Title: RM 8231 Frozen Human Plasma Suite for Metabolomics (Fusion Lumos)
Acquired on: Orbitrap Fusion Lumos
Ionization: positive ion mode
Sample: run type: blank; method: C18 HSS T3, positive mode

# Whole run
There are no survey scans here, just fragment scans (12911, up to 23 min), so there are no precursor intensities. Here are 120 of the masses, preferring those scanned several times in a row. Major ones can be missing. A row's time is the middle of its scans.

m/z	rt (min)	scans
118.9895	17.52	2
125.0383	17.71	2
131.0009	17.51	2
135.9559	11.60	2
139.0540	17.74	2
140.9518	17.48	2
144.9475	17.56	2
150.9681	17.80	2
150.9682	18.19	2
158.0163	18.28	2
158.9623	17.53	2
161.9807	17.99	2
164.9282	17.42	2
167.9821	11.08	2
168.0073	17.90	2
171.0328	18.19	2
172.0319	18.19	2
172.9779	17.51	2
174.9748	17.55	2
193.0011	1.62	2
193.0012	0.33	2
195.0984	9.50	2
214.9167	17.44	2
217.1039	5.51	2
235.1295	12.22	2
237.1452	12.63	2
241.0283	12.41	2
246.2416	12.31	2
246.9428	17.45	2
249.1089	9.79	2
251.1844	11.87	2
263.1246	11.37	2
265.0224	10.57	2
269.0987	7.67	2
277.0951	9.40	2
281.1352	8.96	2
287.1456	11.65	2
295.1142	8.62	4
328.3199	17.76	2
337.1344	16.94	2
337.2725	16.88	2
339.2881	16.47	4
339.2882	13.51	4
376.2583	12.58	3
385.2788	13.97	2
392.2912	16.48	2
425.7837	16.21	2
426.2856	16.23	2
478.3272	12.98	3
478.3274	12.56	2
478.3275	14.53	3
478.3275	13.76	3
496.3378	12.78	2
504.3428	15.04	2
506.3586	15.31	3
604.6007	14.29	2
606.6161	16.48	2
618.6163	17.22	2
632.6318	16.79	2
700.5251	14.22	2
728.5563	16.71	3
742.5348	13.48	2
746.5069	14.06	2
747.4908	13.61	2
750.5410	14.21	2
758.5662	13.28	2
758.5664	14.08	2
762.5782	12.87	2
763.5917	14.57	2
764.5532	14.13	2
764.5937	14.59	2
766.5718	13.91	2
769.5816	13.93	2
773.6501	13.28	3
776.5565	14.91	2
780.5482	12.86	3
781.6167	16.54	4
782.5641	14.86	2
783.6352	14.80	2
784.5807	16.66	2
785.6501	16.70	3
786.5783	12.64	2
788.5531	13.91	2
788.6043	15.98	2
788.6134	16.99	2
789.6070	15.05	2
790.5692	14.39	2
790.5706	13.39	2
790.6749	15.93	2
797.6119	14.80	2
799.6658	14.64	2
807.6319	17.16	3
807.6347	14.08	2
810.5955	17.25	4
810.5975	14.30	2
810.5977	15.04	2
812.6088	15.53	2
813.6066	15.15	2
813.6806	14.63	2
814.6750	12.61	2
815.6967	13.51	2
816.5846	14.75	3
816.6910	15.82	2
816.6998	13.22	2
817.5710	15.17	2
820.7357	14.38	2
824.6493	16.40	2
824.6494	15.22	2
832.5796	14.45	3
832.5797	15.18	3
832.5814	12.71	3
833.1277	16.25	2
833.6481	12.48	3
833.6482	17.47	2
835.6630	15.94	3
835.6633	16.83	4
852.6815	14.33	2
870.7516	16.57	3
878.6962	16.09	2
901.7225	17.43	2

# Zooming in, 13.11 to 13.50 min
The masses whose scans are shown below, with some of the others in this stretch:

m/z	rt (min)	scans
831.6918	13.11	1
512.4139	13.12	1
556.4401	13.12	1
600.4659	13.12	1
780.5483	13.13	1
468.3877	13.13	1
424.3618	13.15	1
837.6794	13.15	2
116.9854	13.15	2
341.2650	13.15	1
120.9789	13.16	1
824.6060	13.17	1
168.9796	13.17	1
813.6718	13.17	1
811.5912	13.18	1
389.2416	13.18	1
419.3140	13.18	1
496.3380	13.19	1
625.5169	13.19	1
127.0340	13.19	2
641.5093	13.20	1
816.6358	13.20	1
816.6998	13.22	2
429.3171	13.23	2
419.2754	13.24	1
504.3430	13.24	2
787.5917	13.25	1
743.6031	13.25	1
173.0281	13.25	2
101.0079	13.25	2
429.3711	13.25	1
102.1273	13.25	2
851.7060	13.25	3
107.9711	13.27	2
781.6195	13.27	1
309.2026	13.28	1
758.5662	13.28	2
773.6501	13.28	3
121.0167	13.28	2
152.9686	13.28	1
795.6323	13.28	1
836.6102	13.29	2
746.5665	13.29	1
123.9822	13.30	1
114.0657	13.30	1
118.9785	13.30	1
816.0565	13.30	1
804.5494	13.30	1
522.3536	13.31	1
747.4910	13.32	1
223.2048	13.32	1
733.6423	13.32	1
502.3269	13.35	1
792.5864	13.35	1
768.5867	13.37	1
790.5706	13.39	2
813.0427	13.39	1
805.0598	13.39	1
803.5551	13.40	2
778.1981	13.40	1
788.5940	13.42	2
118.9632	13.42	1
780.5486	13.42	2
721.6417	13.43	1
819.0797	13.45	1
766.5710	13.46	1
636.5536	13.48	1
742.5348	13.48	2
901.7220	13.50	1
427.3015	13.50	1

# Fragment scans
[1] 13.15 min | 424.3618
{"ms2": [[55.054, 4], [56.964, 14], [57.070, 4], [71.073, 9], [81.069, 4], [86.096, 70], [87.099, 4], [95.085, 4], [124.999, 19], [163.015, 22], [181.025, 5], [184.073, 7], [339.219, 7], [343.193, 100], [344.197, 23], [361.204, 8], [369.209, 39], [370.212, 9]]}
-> Ion formula probably C22H50NO6+. The call may need more than this one scan. Some main peaks are unassigned, so the spectrum may be mixed.

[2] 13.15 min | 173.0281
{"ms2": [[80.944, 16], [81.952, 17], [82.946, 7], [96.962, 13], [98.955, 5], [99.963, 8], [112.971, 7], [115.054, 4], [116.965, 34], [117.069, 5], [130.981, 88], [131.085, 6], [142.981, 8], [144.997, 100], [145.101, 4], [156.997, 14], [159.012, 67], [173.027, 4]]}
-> Likely inorganic or metal-containing ion. This scan alone may not settle the call. Confidence 0.78.

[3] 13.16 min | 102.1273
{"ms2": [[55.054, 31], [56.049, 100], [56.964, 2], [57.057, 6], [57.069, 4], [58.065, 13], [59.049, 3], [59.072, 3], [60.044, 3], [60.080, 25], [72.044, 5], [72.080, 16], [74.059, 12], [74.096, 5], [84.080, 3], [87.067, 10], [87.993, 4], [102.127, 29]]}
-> Likely formula C6H15N ([M+H]+, ion C6H16N+).

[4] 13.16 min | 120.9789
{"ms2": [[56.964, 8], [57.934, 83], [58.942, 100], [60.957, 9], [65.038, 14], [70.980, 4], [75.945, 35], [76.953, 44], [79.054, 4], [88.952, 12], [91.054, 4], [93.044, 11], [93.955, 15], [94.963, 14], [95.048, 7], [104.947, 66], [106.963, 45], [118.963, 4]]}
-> Likely inorganic or metal-containing ion. Confidence 0.80.

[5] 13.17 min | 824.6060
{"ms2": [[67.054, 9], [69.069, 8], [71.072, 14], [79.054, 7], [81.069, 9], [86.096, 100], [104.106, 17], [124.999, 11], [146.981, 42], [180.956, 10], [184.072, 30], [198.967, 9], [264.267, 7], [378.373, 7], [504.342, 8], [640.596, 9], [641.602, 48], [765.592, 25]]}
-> Fragments with one fitting formula: 104.106 C5H14NO+, 86.096 C5H12N+, 81.069 C6H9+, 79.054 C6H7+, 69.069 C5H9+, 67.054 C5H7+. Possible markers: 104.106 (choline). Formula: undetermined. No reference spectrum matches.

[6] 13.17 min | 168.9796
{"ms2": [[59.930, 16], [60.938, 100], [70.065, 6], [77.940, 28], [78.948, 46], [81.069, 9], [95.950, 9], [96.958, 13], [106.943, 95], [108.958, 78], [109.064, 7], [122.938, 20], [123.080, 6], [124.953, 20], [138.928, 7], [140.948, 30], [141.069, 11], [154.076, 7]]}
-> Likely inorganic or metal-containing ion. Confidence 0.80.

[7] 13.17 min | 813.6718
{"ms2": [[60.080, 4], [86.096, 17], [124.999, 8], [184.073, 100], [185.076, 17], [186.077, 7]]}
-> Tentatively the lipid SM 42:3;O2 (C47H91N2O6P, [M+H]+). What was isolated is the M+2 isotope of that ion. Confidence 0.65.

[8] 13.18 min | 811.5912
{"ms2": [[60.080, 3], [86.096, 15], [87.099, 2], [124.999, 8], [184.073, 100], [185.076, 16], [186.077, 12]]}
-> Ion formula probably C43H85N2NaO8P+. This ion alone may not settle the call. Confidence 0.79.
Peaks:
  86.096: C5H12N+

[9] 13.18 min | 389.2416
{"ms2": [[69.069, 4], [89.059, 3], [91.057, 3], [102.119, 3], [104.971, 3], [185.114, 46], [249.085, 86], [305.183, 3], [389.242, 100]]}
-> Formula candidates: C18H39NaO5P+ 0.27. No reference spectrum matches.

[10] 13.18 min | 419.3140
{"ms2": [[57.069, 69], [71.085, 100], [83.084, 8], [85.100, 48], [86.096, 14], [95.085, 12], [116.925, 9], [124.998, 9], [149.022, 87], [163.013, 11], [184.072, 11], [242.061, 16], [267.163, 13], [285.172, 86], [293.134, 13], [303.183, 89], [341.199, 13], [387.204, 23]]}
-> Fragments with one fitting formula: 95.085 C7H11+, 86.096 C5H12N+, 85.100 C6H13+, 83.084 C6H11+, 71.085 C5H11+, 57.069 C4H9+. Formula: undetermined. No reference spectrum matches.

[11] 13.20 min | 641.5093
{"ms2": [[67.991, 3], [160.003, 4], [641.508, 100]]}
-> Ion formula probably C39H70NaO5+. This scan alone may not settle the call.

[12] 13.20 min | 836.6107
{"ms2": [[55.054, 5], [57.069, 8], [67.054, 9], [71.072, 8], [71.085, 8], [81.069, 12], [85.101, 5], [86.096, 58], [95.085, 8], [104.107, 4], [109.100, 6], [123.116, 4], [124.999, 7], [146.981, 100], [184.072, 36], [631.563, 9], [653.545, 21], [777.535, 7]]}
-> Likely formula C46H88NO8P ([M+Na]+, ion C46H88NNaO8P+). Confidence 0.85.
Peaks:
  55.054: C4H7+
  57.069: C4H9+
  67.054: C5H7+
  71.085: C5H11+
  81.069: C6H9+
  85.101: C6H13+
  86.096: C5H12N+
  95.085: C7H11+
  104.107: C5H14NO+
  109.100: C8H13+
  146.981: C2H5NaO4P+
  777.535: C43H79NaO8P+ (C3H9N lost)

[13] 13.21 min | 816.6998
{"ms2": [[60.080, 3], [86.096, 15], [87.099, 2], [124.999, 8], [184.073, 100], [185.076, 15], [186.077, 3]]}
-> Tentatively the lipid SM 42:1;O2 (C47H95N2O6P, [M+H]+). What was isolated is the M+1 isotope of that ion. Confidence 0.53.

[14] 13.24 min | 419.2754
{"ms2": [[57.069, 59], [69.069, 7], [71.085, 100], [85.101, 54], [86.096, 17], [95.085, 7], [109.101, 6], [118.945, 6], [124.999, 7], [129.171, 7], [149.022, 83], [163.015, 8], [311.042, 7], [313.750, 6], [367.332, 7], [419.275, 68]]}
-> Fragments with one fitting formula: 95.085 C7H11+, 86.096 C5H12N+, 85.101 C6H13+, 71.085 C5H11+, 69.069 C5H9+, 57.069 C4H9+. Possible markers: 86.096 (leucine or isoleucine immonium). Formula: undetermined. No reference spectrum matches.

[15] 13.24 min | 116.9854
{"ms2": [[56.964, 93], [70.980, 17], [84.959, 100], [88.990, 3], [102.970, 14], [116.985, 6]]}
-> Likely inorganic or metal-containing ion. Confidence 0.80.

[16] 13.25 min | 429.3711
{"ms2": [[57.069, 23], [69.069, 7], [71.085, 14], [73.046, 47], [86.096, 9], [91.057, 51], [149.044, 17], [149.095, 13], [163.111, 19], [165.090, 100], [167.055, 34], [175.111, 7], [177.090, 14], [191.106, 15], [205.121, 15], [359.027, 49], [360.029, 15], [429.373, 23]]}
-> Ion formula probably C29H49O2+.

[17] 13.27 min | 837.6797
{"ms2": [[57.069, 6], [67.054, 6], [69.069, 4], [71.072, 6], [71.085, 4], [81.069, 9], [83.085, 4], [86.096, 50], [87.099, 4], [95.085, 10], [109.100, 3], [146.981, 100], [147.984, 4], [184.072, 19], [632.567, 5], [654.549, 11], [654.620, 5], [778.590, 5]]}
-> Likely the lipid SM 42:1;O2 (C47H95N2O6P, [M+Na]+). This scan alone may not settle the call. Confidence 0.74.
Peaks:
  57.069: C4H9+
  67.054: C5H7+
  71.085: C5H11+
  81.069: C6H9+
  86.096: C5H12N+
  95.085: C7H11+
  146.981: C2H5NaO4P+

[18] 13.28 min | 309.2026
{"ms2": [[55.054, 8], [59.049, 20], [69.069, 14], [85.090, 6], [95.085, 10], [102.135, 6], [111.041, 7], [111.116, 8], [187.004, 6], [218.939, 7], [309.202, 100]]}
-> [M+Na]+ of C16H30O4; best candidate, uncertain: 2,2,4-Trimethyl-1,3-pentadienol diisobutyrate, CC(C)C(=O)OCC(C)(C)C(OC(=O)C(C)C)C(C)C. Confidence 0.61.
Peaks:
  55.054: C4H7+
  59.049: C3H7O+
  69.069: C5H9+
  95.085: C7H11+
  111.041: C4H8NaO2+
  111.116: C8H15+
  309.202: precursor
Candidates for C16H30O4 [M+Na]+, with the chance of each:
  2,2,4-Trimethyl-1,3-pentadienol diisobutyrate, CC(C)C(=O)OCC(C)(C)C(OC(=O)C(C)C)C(C)C (61%)
  [2,2,4-trimethyl-3-(2-methylpropanoyloxy)pentyl] butanoate, CCCC(=O)OCC(C)(C)C(OC(=O)C(C)C)C(C)C (3%)
  none of these (36%)

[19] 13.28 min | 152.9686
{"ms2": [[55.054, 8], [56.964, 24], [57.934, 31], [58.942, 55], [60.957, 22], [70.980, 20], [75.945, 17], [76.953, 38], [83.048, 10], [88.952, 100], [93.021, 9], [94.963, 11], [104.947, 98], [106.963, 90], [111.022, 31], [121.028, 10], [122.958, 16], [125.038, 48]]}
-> Precursor loses CH2O to 122.958, CH2O2 to 106.963, CH2O2 + H2O to 88.952. Formula: undetermined. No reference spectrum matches.

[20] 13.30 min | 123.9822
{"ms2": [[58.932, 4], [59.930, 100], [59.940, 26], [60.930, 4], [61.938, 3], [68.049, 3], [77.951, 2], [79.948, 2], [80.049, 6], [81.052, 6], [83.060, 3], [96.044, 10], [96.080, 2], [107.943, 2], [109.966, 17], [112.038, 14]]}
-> Formula: undetermined. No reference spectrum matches.

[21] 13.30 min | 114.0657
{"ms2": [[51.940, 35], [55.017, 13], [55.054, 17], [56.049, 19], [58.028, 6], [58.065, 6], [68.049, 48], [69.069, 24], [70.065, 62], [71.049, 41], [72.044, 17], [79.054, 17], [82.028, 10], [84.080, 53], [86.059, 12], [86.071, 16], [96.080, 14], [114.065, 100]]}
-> Likely formula C4H7N3O ([M+H]+, ion C4H8N3O+).

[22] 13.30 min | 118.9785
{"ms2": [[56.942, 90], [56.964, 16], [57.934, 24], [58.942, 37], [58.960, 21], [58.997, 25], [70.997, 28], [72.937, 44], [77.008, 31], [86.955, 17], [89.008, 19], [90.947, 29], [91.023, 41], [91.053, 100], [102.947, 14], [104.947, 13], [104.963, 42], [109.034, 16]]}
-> Probably not a sample metabolite as such: iron adduct ion, FeC2H7O2+. Confidence 0.97.

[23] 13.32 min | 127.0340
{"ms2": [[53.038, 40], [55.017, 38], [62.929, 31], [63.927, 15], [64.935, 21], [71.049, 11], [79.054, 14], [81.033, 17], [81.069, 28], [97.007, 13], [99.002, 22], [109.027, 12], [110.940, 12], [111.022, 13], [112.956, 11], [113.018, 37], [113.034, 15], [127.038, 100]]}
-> Precursor loses C2H4 to 99.002. Fragments with one fitting formula: 71.049 C4H7O+, 53.038 C4H5+. Formula: undetermined. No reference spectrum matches.

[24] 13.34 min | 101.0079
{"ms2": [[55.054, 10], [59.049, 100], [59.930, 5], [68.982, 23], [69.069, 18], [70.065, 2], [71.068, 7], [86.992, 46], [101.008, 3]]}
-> Probably not a sample metabolite as such: magnesium adduct ion, MgC2H5O3+. This scan alone may not settle the call. Confidence 0.74.

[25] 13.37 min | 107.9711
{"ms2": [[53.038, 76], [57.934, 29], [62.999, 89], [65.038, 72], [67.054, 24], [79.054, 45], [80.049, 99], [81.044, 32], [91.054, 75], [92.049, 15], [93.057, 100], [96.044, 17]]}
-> Formula: undetermined. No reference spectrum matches.

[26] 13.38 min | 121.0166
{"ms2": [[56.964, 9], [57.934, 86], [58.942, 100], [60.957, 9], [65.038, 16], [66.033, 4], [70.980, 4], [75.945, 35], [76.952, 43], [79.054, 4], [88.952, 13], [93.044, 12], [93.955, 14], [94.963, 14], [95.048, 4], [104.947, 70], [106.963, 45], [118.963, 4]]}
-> Likely inorganic or metal-containing ion. Confidence 0.80.

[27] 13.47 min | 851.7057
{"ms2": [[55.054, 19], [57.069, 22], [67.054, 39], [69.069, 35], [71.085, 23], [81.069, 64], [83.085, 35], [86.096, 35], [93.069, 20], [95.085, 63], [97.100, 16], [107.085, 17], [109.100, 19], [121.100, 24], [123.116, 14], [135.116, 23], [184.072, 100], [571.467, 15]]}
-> Fragments with one fitting formula: 135.116 C10H15+, 123.116 C9H15+, 121.100 C9H13+, 109.100 C8H13+, 107.085 C8H11+, 97.100 C7H13+, 95.085 C7H11+, 93.069 C7H9+, 86.096 C5H12N+, 83.085 C6H11+, 81.069 C6H9+, 71.085 C5H11+, 69.069 C5H9+, 67.054 C5H7+, 57.069 C4H9+, 55.054 C4H7+. Formula: undetermined. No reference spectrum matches.

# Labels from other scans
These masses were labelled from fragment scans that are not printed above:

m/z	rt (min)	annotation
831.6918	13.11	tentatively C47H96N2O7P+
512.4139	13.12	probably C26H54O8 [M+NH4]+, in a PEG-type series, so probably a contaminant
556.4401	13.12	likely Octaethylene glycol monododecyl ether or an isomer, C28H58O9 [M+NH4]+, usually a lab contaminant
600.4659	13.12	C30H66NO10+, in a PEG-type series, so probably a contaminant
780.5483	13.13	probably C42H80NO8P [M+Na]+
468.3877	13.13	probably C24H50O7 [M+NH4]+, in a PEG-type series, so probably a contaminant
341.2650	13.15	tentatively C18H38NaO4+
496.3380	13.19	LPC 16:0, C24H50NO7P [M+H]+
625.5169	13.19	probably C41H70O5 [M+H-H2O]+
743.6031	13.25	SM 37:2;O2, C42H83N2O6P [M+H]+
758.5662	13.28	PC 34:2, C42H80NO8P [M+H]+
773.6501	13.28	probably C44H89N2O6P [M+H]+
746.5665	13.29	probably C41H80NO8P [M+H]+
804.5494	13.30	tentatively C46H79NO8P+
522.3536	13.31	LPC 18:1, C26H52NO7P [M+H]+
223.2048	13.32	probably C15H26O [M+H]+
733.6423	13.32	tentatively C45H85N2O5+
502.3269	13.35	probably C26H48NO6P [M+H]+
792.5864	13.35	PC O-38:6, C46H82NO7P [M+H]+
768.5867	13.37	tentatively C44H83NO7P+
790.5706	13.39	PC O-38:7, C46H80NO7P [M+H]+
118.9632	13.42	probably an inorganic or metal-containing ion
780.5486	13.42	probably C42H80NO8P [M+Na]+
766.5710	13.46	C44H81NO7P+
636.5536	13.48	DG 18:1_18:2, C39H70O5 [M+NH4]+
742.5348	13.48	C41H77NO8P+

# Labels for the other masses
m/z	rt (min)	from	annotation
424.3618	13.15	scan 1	tentatively C22H50NO6+ (the spectrum may be mixed), in a PEG-type series, so probably a contaminant
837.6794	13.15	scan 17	likely SM 42:1;O2, C47H95N2O6P [M+Na]+
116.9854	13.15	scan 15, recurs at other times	probably an inorganic or metal-containing ion (perhaps background, or a peak's tail)
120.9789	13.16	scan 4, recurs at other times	probably an inorganic or metal-containing ion (perhaps background, or a peak's tail)
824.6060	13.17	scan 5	unlabelled
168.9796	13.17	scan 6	probably an inorganic or metal-containing ion
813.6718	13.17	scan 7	perhaps an isotope peak of C47H92N2O6P+
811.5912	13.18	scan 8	tentatively C43H85N2NaO8P+
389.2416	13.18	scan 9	unlabelled
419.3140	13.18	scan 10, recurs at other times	unlabelled (perhaps background, or a peak's tail)
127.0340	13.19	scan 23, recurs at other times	unlabelled (perhaps background, or a peak's tail)
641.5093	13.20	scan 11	tentatively C39H70NaO5+
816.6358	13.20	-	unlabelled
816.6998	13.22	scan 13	perhaps an isotope peak of C47H96N2O6P+
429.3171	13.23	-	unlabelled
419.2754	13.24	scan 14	unlabelled
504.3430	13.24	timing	probably [M+H-H2O]+ of the molecule that gives 522.3536 (LPC 18:1)
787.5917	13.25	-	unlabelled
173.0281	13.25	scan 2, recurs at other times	probably an inorganic or metal-containing ion (perhaps background, or a peak's tail)
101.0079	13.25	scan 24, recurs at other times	probably a magnesium adduct ion (perhaps background, or a peak's tail)
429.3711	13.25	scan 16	tentatively C29H49O2+
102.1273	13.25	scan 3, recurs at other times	probably C6H15N [M+H]+ (perhaps background, or a peak's tail)
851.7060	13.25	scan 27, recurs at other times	unlabelled (perhaps background, or a peak's tail)
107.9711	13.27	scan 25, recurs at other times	unlabelled (perhaps background, or a peak's tail)
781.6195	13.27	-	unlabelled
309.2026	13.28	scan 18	tentatively 2,2,4-Trimethyl-1,3-pentadienol diisobutyrate, C16H30O4 [M+Na]+, usually a lab contaminant
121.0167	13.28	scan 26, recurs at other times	probably an inorganic or metal-containing ion (perhaps background, or a peak's tail)
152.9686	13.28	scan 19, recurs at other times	unlabelled (perhaps background, or a peak's tail)
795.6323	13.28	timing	probably [M+Na]+ of the molecule that gives 773.6501 (C44H89N2O6P)
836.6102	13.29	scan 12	probably C46H88NO8P [M+Na]+
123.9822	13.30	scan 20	unlabelled
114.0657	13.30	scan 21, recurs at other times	probably C4H7N3O [M+H]+ (perhaps background, or a peak's tail)
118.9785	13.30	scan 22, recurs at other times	probably an iron adduct ion (perhaps background, or a peak's tail)
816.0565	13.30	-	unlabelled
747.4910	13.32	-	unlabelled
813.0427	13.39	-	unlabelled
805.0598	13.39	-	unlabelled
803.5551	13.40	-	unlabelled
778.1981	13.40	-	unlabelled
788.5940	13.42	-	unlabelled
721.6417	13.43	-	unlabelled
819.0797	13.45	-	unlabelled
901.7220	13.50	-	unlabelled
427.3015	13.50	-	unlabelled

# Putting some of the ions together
- At 13.28 min, 2 masses probably come from one molecule, C44H89N2O6P: 773.6501 [M+H]+ and 795.6323 [M+Na]+.
- At 13.31 min, 2 masses probably come from one molecule, LPC 18:1 (C26H52NO7P): 522.3536 [M+H]+ and 504.3430 [M+H-H2O]+.